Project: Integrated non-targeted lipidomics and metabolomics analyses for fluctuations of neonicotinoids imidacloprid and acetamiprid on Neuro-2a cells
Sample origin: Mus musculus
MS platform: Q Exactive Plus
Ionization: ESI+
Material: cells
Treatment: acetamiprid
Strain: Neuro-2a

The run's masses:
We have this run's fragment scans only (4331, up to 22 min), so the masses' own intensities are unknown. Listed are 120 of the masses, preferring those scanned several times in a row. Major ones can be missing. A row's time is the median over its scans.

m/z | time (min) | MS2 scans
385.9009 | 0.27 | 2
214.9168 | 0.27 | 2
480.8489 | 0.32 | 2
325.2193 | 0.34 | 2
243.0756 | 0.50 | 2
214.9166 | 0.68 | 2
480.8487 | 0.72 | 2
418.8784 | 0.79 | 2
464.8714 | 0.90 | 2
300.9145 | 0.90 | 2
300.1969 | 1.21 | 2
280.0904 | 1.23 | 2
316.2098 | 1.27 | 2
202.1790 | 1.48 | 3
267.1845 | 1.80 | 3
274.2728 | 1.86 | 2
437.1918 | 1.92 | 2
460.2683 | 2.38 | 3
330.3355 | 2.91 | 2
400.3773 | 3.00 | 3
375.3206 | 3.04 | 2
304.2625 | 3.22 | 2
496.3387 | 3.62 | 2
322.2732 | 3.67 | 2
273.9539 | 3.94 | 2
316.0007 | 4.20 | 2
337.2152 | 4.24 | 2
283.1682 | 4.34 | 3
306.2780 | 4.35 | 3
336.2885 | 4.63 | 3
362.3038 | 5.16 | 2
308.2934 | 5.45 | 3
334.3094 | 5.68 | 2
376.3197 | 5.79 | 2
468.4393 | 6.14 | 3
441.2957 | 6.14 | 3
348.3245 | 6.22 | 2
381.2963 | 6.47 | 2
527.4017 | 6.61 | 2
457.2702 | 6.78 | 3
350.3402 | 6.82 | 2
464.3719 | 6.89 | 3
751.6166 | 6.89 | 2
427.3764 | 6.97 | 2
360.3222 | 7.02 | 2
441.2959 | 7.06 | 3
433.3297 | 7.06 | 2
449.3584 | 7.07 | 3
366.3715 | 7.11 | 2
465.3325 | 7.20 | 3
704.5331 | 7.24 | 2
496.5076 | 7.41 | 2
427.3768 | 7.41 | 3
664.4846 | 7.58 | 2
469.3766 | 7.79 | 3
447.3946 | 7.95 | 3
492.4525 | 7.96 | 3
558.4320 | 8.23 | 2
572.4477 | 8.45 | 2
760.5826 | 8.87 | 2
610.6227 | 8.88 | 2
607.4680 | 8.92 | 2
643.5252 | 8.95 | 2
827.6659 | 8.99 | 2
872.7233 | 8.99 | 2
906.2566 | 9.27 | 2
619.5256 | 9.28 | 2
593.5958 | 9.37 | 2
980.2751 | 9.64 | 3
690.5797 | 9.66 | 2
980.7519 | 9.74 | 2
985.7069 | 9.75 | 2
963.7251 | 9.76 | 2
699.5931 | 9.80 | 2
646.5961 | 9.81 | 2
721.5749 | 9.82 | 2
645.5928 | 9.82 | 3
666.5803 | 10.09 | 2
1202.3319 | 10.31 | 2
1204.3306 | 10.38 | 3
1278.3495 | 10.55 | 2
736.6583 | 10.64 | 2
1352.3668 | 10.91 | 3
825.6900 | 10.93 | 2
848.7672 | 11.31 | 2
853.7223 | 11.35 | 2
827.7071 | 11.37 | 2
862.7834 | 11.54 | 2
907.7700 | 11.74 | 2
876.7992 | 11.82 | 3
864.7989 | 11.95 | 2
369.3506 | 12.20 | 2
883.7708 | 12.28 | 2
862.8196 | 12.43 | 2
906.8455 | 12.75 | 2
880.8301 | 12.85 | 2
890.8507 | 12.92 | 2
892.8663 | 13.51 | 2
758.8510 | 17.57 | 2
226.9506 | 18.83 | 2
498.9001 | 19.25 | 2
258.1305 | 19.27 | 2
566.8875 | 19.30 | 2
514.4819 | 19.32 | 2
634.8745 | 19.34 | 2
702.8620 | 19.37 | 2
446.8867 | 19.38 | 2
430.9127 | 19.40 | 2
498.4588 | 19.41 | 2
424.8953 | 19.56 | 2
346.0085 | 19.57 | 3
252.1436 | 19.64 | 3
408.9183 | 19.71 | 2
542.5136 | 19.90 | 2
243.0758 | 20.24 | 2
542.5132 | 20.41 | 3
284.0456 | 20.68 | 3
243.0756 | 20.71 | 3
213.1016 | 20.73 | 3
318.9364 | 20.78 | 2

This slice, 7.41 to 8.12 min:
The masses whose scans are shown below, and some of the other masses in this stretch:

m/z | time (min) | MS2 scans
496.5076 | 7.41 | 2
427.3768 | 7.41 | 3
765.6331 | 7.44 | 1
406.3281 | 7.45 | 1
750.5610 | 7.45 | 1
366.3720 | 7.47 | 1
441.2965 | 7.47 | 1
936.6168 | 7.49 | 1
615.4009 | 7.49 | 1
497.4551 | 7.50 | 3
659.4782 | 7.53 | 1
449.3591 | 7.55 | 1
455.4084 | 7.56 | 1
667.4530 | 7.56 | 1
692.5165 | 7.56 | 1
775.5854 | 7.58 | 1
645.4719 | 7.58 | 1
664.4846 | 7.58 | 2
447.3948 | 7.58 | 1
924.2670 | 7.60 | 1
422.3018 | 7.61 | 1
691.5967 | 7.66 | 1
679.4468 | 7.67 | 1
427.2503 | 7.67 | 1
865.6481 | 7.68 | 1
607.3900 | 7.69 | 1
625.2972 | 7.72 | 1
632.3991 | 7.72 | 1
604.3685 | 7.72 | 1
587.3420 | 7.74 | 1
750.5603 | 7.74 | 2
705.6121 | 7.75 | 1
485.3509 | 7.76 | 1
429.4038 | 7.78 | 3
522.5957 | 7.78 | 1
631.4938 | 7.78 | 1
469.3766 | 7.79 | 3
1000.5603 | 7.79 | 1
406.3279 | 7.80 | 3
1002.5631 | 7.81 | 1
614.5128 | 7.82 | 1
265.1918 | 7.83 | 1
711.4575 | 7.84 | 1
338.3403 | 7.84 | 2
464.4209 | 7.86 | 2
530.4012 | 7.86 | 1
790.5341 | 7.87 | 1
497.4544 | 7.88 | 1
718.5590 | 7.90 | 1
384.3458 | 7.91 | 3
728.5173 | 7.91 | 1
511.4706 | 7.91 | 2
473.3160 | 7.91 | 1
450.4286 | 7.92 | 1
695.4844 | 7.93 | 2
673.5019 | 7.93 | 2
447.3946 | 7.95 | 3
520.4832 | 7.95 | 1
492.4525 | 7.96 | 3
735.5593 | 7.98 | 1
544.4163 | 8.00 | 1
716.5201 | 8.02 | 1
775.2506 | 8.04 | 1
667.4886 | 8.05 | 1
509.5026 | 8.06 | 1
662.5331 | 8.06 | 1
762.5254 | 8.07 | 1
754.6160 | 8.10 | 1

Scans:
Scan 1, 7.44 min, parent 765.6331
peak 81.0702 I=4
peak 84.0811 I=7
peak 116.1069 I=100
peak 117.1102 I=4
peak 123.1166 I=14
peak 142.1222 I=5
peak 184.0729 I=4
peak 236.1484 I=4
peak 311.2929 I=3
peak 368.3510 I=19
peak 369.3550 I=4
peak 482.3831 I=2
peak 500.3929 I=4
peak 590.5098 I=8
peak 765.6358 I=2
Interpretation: Fragments with one fitting formula: 116.1069 C6H14NO+, 84.0811 C5H10N+.

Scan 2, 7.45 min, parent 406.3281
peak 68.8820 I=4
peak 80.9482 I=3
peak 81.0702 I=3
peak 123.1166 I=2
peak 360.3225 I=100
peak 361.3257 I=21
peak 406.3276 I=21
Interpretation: Ion formula probably C23H45NNaO3+. A better scan would help confirm this.
Peak assignments:
  406.3276 = C23H45NNaO3+ precursor
  360.3225 = C22H43NNaO+
Chance of each structure for C23H45NO3 [M+Na]+:
  Serinolamide A, CCCCCCCCCCCCCC=CCCC(=O)N(C)C(CO)COC (0.16)
  not listed (0.84)

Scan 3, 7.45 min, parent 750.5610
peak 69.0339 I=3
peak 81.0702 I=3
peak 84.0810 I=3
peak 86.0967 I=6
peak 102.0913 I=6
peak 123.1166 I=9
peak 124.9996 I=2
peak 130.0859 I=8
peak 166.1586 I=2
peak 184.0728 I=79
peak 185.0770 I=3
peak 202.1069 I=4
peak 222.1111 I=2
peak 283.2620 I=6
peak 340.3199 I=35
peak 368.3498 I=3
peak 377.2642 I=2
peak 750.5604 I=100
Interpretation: Fragments with one fitting formula: 130.0859 C6H12NO2+, 102.0913 C5H12NO+, 86.0967 C5H12N+.

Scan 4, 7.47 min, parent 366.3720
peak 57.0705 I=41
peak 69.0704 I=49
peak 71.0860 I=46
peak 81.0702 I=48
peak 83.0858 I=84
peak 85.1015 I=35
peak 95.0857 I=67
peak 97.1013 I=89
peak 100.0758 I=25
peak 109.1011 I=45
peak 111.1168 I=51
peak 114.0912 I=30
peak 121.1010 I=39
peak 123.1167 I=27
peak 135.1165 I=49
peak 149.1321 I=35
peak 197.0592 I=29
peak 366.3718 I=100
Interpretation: C24H48NO+; most likely C24H47NO as [M+H]+. No structure assigned. Likely class: Fatty Acyls.
Peak assignments:
  366.3718 = C24H48NO+ precursor
  149.1321 = C11H17+
  135.1165 = C10H15+
  114.0912 = C6H12NO+
  111.1168 = C8H15+
  109.1011 = C8H13+
  100.0758 = C5H10NO+
  97.1013 = C7H13+
  95.0857 = C7H11+
  85.1015 = C6H13+
  83.0858 = C6H11+
  81.0702 = C6H9+
  71.0860 = C5H11+
  69.0704 = C5H9+
  57.0705 = C4H9+

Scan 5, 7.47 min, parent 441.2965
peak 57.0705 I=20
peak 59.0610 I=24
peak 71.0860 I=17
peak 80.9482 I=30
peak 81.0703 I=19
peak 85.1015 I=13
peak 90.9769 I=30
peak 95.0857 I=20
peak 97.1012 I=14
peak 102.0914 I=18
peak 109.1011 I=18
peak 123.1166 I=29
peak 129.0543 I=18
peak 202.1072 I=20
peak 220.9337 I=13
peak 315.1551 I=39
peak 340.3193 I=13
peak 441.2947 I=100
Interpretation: Fragments with one fitting formula: 129.0543 C6H9O3+, 109.1011 C8H13+, 102.0914 C5H12NO+, 97.1012 C7H13+, 95.0857 C7H11+, 85.1015 C6H13+, 81.0703 C6H9+, 71.0860 C5H11+, 59.0610 C2H7N2+.

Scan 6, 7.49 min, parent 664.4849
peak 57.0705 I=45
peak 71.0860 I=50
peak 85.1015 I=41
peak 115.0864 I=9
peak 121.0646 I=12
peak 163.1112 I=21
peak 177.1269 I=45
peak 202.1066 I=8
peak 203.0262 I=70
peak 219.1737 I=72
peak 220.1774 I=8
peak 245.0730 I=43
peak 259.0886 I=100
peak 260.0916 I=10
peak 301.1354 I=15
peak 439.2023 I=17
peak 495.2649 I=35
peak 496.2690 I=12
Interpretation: Fragments with one fitting formula: 121.0646 C8H9O+, 115.0864 C5H11N2O+, 85.1015 C6H13+, 71.0860 C5H11+, 57.0705 C4H9+.

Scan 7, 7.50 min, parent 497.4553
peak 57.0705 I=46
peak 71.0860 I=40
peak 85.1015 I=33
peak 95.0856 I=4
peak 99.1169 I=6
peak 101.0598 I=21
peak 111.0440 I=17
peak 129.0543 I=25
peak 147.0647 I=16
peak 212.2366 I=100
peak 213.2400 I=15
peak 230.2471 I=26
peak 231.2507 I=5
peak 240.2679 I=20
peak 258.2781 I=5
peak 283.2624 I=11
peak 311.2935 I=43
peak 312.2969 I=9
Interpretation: Fragments with one fitting formula: 129.0543 C6H9O3+, 111.0440 C6H7O2+, 101.0598 C5H9O2+, 99.1169 C7H15+, 85.1015 C6H13+, 71.0860 C5H11+, 57.0705 C4H9+.

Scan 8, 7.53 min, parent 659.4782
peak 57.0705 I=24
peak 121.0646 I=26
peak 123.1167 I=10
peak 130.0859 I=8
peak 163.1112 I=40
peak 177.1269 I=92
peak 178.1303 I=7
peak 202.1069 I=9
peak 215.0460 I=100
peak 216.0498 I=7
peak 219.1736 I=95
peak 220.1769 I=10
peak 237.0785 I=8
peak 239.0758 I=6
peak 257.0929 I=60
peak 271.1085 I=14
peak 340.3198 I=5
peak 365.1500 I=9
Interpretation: Fragments with one fitting formula: 130.0859 C6H12NO2+, 121.0646 C8H9O+, 57.0705 C4H9+.

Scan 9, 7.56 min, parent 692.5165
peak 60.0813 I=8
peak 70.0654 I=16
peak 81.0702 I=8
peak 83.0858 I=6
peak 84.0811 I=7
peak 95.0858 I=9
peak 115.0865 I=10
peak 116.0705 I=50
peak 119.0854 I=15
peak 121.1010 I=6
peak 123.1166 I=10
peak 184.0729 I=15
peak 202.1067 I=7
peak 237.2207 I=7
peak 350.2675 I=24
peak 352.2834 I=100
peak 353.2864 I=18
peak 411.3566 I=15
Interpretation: Fragments with one fitting formula: 119.0854 C9H11+, 116.0705 C5H10NO2+, 115.0865 C5H11N2O+, 95.0858 C7H11+, 84.0811 C5H10N+, 83.0858 C6H11+, 81.0702 C6H9+, 70.0654 C4H8N+, 60.0813 C3H10N+. Possible markers: 70.0654 (proline immonium).

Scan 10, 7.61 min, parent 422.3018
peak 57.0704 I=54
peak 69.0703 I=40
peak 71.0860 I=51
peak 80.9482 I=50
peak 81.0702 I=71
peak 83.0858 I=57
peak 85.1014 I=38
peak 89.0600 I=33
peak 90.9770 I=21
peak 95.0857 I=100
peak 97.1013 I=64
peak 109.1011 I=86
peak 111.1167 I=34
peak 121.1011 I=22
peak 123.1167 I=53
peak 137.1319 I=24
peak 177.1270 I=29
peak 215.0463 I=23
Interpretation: Fragments with one fitting formula: 137.1319 C10H17+, 111.1167 C8H15+, 109.1011 C8H13+, 97.1013 C7H13+, 95.0857 C7H11+, 89.0600 C4H9O2+, 85.1014 C6H13+, 83.0858 C6H11+, 81.0702 C6H9+, 71.0860 C5H11+, 69.0703 C5H9+, 57.0704 C4H9+. Possible markers: 89.0600 (polyethylene glycol unit). Formula candidates: C21H45NO5P+, score 0.11.

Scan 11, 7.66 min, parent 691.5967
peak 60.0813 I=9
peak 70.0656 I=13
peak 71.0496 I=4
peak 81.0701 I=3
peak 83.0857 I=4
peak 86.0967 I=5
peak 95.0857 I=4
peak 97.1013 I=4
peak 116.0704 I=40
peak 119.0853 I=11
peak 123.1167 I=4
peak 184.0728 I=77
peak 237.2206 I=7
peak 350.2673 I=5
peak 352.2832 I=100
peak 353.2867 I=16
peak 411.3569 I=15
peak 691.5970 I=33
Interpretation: Fragments with one fitting formula: 119.0853 C9H11+, 116.0704 C5H10NO2+, 70.0656 C4H8N+, 60.0813 C3H10N+.

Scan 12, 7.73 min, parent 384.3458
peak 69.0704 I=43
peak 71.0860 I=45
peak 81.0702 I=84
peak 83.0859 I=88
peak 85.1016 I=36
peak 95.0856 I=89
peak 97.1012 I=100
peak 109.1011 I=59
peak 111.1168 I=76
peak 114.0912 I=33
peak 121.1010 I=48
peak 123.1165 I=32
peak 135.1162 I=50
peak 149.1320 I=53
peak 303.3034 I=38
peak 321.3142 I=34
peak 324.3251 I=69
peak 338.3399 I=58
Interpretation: The ion is C23H46NO3+.
Peak assignments:
  324.3251 = C21H42NO+
  321.3142 = C22H41O+
  303.3034 = C22H39+
  149.1320 = C11H17+
  135.1162 = C10H15+
  114.0912 = C6H12NO+
  111.1168 = C8H15+
  109.1011 = C8H13+
  97.1012 = C7H13+
  95.0856 = C7H11+
  85.1016 = C6H13+
  83.0859 = C6H11+
  81.0702 = C6H9+
  71.0860 = C5H11+
  69.0704 = C5H9+

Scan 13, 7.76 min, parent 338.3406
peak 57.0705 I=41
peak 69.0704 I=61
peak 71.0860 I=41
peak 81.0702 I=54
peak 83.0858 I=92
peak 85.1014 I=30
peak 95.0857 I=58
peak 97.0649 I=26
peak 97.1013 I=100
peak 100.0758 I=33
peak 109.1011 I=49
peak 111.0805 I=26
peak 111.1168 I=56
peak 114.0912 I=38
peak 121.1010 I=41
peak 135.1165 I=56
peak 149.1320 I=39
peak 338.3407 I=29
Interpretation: The ion is C22H44NO+. Likely class: Fatty Acyls.
Peak assignments:
  338.3407 = C22H44NO+ precursor
  149.1320 = C11H17+
  135.1165 = C10H15+
  114.0912 = C6H12NO+
  111.1168 = C8H15+
  111.0805 = C7H11O+
  109.1011 = C8H13+
  100.0758 = C5H10NO+
  97.1013 = C7H13+
  97.0649 = C6H9O+
  95.0857 = C7H11+
  85.1014 = C6H13+
  83.0858 = C6H11+
  81.0702 = C6H9+
  71.0860 = C5H11+
  69.0704 = C5H9+
  57.0705 = C4H9+

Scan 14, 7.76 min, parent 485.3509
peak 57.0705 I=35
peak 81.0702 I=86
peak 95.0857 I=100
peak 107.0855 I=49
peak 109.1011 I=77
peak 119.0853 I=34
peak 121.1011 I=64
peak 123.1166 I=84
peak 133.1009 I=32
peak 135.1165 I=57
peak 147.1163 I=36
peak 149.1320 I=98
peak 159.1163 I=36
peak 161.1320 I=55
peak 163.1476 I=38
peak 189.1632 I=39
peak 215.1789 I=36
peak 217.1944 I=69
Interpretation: Ion formula probably C26H55KO3P+. Another ion of the same compound would help confirm this.
Peak assignments:
  217.1944 = C16H25+
  189.1632 = C14H21+
  163.1476 = C12H19+
  161.1320 = C12H17+
  149.1320 = C11H17+
  147.1163 = C11H15+
  135.1165 = C10H15+
  133.1009 = C10H13+
  119.0853 = C9H11+
  109.1011 = C8H13+
  107.0855 = C8H11+
  95.0857 = C7H11+
  81.0702 = C6H9+
  57.0705 = C4H9+

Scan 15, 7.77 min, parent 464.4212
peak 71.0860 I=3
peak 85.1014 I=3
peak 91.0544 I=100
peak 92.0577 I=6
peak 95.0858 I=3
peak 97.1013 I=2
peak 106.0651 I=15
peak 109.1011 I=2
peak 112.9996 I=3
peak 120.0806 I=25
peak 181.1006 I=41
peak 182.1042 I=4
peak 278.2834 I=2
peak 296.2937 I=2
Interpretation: C26H59NO3P+; most likely C26H55O3P as [M+NH4]+. No structure assigned. Another ion of the same compound would help confirm this.
Peak assignments:
  91.0544 = C7H7+

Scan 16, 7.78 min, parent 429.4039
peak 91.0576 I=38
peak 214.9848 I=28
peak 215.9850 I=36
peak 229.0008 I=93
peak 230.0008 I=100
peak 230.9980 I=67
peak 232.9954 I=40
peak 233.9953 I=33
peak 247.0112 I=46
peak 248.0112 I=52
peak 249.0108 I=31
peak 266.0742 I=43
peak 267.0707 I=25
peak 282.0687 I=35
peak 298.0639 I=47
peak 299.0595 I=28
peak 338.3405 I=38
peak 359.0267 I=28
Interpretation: Ion formula probably C25H53N2O3+. A better scan would help confirm this. Much of the strong signal is not assigned to this ion.

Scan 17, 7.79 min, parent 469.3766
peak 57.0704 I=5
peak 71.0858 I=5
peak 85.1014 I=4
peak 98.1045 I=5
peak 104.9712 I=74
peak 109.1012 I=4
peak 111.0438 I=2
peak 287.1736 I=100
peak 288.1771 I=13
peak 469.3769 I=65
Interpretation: Comes out with scan 15, and the two masses fit one molecule, C26H55O3P, as [M+NH4]+ there and [M+Na]+ here. The ion is then C26H55NaO3P+.
Peak assignments:
  469.3769 = C26H55NaO3P+ precursor
  287.1736 = C13H29NaO3P+
  104.9712 = H3NaO3P+
  71.0858 = C5H11+
  57.0704 = C4H9+
Chance of each structure for C26H55O3P [M+Na]+:
  ditridecyl hydrogen phosphite, CCCCCCCCCCCCCOP(O)OCCCCCCCCCCCCC (0.33)
  bis(11-methyldodecyl) hydrogen phosphite, CC(C)CCCCCCCCCCOP(O)OCCCCCCCCCCC(C)C (0.11)
  not listed (0.56)

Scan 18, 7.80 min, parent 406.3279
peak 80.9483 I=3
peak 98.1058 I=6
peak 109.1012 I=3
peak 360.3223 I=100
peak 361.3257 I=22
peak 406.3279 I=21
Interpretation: The ion is C23H45NNaO3+. Another ion of the same compound would help confirm this.
Peak assignments:
  406.3279 = C23H45NNaO3+ precursor
  360.3223 = C22H43NNaO+

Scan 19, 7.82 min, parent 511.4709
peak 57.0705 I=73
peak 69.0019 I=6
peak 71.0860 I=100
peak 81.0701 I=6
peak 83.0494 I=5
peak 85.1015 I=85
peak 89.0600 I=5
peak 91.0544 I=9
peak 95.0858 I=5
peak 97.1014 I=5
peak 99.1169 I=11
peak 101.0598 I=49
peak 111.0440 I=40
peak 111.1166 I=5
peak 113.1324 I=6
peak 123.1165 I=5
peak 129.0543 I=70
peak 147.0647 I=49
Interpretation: The ion is C32H63O4+. Likely class: Fatty Acyls.
Peak assignments:
  147.0647 = C6H11O4+
  129.0543 = C6H9O3+
  113.1324 = C8H17+
  111.1166 = C8H15+
  111.0440 = C6H7O2+
  101.0598 = C5H9O2+
  99.1169 = C7H15+
  97.1014 = C7H13+
  95.0858 = C7H11+
  91.0544 = C7H7+
  85.1015 = C6H13+
  83.0494 = C5H7O+
  81.0701 = C6H9+
  71.0860 = C5H11+
  57.0705 = C4H9+

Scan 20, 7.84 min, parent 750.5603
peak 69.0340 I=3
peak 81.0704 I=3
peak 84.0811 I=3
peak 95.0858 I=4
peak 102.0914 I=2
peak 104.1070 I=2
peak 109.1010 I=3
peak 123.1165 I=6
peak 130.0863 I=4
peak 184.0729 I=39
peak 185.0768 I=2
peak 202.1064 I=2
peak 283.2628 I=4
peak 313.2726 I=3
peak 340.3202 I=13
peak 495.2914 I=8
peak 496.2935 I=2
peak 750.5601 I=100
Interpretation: Ion formula probably C40H81NO9P+. This spectrum alone may not be enough to confirm it.
Peak assignments:
  750.5601 = C40H81NO9P+ precursor
  340.3202 = C21H42NO2+
  313.2726 = C19H37O3+
  283.2628 = C18H35O2+
  202.1064 = C9H16NO4+
  184.0729 = C5H15NO4P+
  130.0863 = C6H12NO2+
  109.1010 = C8H13+
  104.1070 = C5H14NO+
  102.0914 = C5H12NO+
  95.0858 = C7H11+
  84.0811 = C5H10N+
  81.0704 = C6H9+
  69.0340 = C4H5O+

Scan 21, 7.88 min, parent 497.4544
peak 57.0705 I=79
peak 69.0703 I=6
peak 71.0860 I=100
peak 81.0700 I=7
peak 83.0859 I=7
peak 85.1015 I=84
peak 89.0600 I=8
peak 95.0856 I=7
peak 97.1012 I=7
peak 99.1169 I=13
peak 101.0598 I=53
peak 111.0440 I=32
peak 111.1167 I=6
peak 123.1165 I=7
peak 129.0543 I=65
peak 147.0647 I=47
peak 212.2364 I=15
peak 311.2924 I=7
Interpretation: Formula only (level 4): C31H60O4, [M+H]+.
Peak assignments:
  147.0647 = C6H11O4+
  129.0543 = C6H9O3+
  111.1167 = C8H15+
  111.0440 = C6H7O2+
  101.0598 = C5H9O2+
  99.1169 = C7H15+
  97.1012 = C7H13+
  95.0856 = C7H11+
  85.1015 = C6H13+
  83.0859 = C6H11+
  81.0700 = C6H9+
  71.0860 = C5H11+
  69.0703 = C5H9+
  57.0705 = C4H9+

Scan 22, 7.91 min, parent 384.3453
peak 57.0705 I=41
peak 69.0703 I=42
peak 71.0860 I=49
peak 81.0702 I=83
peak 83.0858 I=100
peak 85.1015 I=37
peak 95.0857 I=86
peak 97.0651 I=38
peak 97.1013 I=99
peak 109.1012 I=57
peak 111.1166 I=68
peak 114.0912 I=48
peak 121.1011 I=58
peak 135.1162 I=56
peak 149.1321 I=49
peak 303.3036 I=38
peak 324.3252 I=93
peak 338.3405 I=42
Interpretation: The ion is C23H46NO3+.
Peak assignments:
  338.3405 = C22H44NO+
  324.3252 = C21H42NO+
  303.3036 = C22H39+
  149.1321 = C11H17+
  135.1162 = C10H15+
  114.0912 = C6H12NO+
  111.1166 = C8H15+
  109.1012 = C8H13+
  97.1013 = C7H13+
  97.0651 = C6H9O+
  95.0857 = C7H11+
  85.1015 = C6H13+
  83.0858 = C6H11+
  81.0702 = C6H9+
  71.0860 = C5H11+
  69.0703 = C5H9+
  57.0705 = C4H9+

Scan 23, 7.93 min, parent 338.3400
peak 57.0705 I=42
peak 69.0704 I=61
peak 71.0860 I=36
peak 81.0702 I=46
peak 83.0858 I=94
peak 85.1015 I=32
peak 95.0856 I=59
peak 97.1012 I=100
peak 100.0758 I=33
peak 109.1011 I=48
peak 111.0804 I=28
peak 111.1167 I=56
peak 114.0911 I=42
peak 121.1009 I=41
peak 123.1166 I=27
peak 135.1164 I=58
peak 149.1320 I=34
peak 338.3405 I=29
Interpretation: The ion is C22H44NO+. Likely class: Fatty Acyls.
Peak assignments:
  338.3405 = C22H44NO+ precursor
  149.1320 = C11H17+
  135.1164 = C10H15+
  114.0911 = C6H12NO+
  111.1167 = C8H15+
  111.0804 = C7H11O+
  109.1011 = C8H13+
  100.0758 = C5H10NO+
  97.1012 = C7H13+
  95.0856 = C7H11+
  85.1015 = C6H13+
  83.0858 = C6H11+
  81.0702 = C6H9+
  71.0860 = C5H11+
  69.0704 = C5H9+
  57.0705 = C4H9+

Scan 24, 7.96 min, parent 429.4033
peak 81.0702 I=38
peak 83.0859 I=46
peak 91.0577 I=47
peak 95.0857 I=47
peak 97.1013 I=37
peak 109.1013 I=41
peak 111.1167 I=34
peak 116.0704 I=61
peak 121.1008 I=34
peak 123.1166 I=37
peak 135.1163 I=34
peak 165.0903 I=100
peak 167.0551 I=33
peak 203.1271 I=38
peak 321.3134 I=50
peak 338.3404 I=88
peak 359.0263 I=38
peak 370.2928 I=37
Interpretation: Losses from the precursor: C3H9NO2 to 338.3404. Fragments with one fitting formula: 135.1163 C10H15+, 116.0704 C5H10NO2+, 111.1167 C8H15+, 109.1013 C8H13+, 97.1013 C7H13+, 95.0857 C7H11+, 83.0859 C6H11+, 81.0702 C6H9+. Formula candidates: C25H53N2O3+, score 0.47.

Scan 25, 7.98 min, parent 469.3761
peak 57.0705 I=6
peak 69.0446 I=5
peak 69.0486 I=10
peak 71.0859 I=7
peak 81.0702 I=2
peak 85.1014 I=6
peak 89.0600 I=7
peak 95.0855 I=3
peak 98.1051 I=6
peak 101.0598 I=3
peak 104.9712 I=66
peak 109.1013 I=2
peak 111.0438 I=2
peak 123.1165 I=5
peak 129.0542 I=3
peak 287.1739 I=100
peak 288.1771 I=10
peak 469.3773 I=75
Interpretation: This mass peaks at the same time as that of scan 15, and together they fit one molecule, C26H55O3P, as [M+NH4]+ there and [M+Na]+ here. The ion is then C26H55NaO3P+.
Peak assignments:
  469.3773 = C26H55NaO3P+ precursor
  287.1739 = C13H29NaO3P+
  104.9712 = H3NaO3P+
  85.1014 = C6H13+
  71.0859 = C5H11+
  57.0705 = C4H9+
Chance of each structure for C26H55O3P [M+Na]+:
  ditridecyl hydrogen phosphite, CCCCCCCCCCCCCOP(O)OCCCCCCCCCCCCC (0.33)
  bis(11-methyldodecyl) hydrogen phosphite, CC(C)CCCCCCCCCCOP(O)OCCCCCCCCCCC(C)C (0.11)
  not listed (0.56)

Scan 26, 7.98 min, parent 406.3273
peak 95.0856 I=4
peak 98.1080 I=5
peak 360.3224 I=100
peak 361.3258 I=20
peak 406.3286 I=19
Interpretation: The ion is C23H45NNaO3+. Another ion of the same compound would help confirm this.
Peak assignments:
  406.3286 = C23H45NNaO3+ precursor
  360.3224 = C22H43NNaO+

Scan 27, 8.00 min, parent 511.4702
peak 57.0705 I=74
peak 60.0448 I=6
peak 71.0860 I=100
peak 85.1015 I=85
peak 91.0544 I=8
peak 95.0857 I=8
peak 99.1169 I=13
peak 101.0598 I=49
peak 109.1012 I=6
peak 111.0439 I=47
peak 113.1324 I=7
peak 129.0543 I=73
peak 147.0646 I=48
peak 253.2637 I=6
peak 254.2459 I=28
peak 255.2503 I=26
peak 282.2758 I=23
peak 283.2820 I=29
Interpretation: The ion is C32H63O4+. Likely class: Fatty Acyls.
Peak assignments:
  147.0646 = C6H11O4+
  129.0543 = C6H9O3+
  113.1324 = C8H17+
  111.0439 = C6H7O2+
  109.1012 = C8H13+
  101.0598 = C5H9O2+
  99.1169 = C7H15+
  95.0857 = C7H11+
  91.0544 = C7H7+
  85.1015 = C6H13+
  71.0860 = C5H11+
  57.0705 = C4H9+

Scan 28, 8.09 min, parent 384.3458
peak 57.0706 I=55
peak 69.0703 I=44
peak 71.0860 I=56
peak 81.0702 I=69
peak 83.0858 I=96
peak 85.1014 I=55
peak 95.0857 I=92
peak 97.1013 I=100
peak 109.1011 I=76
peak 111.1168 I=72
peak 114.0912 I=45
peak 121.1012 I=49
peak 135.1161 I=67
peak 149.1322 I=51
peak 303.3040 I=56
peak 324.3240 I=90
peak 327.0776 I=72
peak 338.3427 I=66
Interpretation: The ion is C23H46NO3+.
Peak assignments:
  338.3427 = C22H44NO+
  303.3040 = C22H39+
  149.1322 = C11H17+
  135.1161 = C10H15+
  114.0912 = C6H12NO+
  111.1168 = C8H15+
  109.1011 = C8H13+
  97.1013 = C7H13+
  95.0857 = C7H11+
  85.1014 = C6H13+
  83.0858 = C6H11+
  81.0702 = C6H9+
  71.0860 = C5H11+
  69.0703 = C5H9+
  57.0706 = C4H9+

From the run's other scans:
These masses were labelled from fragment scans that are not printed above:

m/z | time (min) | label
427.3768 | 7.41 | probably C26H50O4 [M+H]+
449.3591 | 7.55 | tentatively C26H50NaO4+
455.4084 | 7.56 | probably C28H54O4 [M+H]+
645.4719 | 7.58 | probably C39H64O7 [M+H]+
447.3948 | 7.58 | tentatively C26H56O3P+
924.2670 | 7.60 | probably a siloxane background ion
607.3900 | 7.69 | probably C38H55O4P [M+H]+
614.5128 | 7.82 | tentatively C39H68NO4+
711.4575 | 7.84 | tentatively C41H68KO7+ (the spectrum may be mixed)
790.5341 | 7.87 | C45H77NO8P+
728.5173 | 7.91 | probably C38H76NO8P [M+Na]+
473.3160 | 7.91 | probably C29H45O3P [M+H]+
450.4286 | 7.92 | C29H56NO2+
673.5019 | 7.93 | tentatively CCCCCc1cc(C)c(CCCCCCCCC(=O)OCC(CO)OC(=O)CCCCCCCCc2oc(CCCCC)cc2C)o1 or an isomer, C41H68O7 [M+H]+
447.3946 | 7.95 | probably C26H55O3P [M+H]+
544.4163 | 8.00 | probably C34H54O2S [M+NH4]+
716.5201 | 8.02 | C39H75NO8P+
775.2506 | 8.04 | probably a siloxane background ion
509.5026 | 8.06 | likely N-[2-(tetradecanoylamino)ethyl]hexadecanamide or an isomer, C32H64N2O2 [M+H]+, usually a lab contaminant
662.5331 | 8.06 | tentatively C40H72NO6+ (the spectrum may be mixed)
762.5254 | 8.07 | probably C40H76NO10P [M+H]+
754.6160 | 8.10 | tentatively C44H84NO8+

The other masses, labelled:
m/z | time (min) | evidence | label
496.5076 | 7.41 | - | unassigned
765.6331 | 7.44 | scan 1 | unassigned
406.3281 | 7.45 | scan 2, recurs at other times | tentatively C23H45NNaO3+ (perhaps background, or a peak's tail)
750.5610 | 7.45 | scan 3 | unassigned
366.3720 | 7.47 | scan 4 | probably C24H47NO [M+H]+
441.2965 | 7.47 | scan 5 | unassigned
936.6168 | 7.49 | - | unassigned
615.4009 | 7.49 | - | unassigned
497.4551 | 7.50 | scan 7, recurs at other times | unassigned (perhaps background, or a peak's tail)
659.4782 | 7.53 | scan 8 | unassigned
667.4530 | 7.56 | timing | probably [M+Na]+ of the molecule that gives 645.4719 (C39H64O7)
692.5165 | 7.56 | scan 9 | unassigned
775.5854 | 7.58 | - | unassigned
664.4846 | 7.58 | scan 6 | unassigned
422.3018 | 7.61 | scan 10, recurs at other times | unassigned (perhaps background, or a peak's tail)
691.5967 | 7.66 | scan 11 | unassigned
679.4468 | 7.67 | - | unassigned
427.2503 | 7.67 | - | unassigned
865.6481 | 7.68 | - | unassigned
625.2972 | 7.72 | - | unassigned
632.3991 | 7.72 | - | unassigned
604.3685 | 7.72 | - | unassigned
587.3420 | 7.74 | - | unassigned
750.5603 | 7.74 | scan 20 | tentatively C40H81NO9P+
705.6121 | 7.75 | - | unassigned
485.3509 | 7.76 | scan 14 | tentatively C26H55KO3P+
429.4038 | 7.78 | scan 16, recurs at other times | tentatively C25H53N2O3+ (the spectrum may be mixed) (perhaps background, or a peak's tail)
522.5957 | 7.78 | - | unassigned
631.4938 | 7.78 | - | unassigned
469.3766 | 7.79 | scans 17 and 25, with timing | probably [M+Na]+ of the molecule that gives 464.4209 (C26H55O3P)
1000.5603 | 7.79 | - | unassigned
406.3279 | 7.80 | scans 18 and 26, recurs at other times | probably C23H45NNaO3+ (perhaps background, or a peak's tail)
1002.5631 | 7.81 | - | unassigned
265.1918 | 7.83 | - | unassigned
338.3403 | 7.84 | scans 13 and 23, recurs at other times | C22H44NO+ (perhaps background, or a peak's tail)
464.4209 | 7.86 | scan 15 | probably C26H55O3P [M+NH4]+
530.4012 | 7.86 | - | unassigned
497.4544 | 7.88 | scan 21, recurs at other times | probably C31H60O4 [M+H]+ (perhaps background, or a peak's tail)
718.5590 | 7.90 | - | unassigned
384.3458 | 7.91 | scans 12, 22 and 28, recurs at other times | C23H46NO3+ (perhaps background, or a peak's tail)
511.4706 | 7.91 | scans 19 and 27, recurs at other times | C32H63O4+ (perhaps background, or a peak's tail)
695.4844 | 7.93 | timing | probably [M+Na]+ of the molecule that gives 673.5019 (C41H68O7)
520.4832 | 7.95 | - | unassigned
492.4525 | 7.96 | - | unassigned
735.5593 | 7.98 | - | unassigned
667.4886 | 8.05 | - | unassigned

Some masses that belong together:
- At 7.58 min, 2 masses probably come from one molecule, C39H64O7: 645.4719 [M+H]+ and 667.4530 [M+Na]+.
- At 7.86 min, 2 masses probably come from one molecule, C26H55O3P: 464.4209 [M+NH4]+ and 469.3766 [M+Na]+.
- At 7.93 min, 2 masses probably come from one molecule, tentatively CCCCCc1cc(C)c(CCCCCCCCC(=O)OCC(CO)OC(=O)CCCCCCCCc2oc(CCCCC)cc2C)o1 or an isomer (C41H68O7): 673.5019 [M+H]+ and 695.4844 [M+Na]+.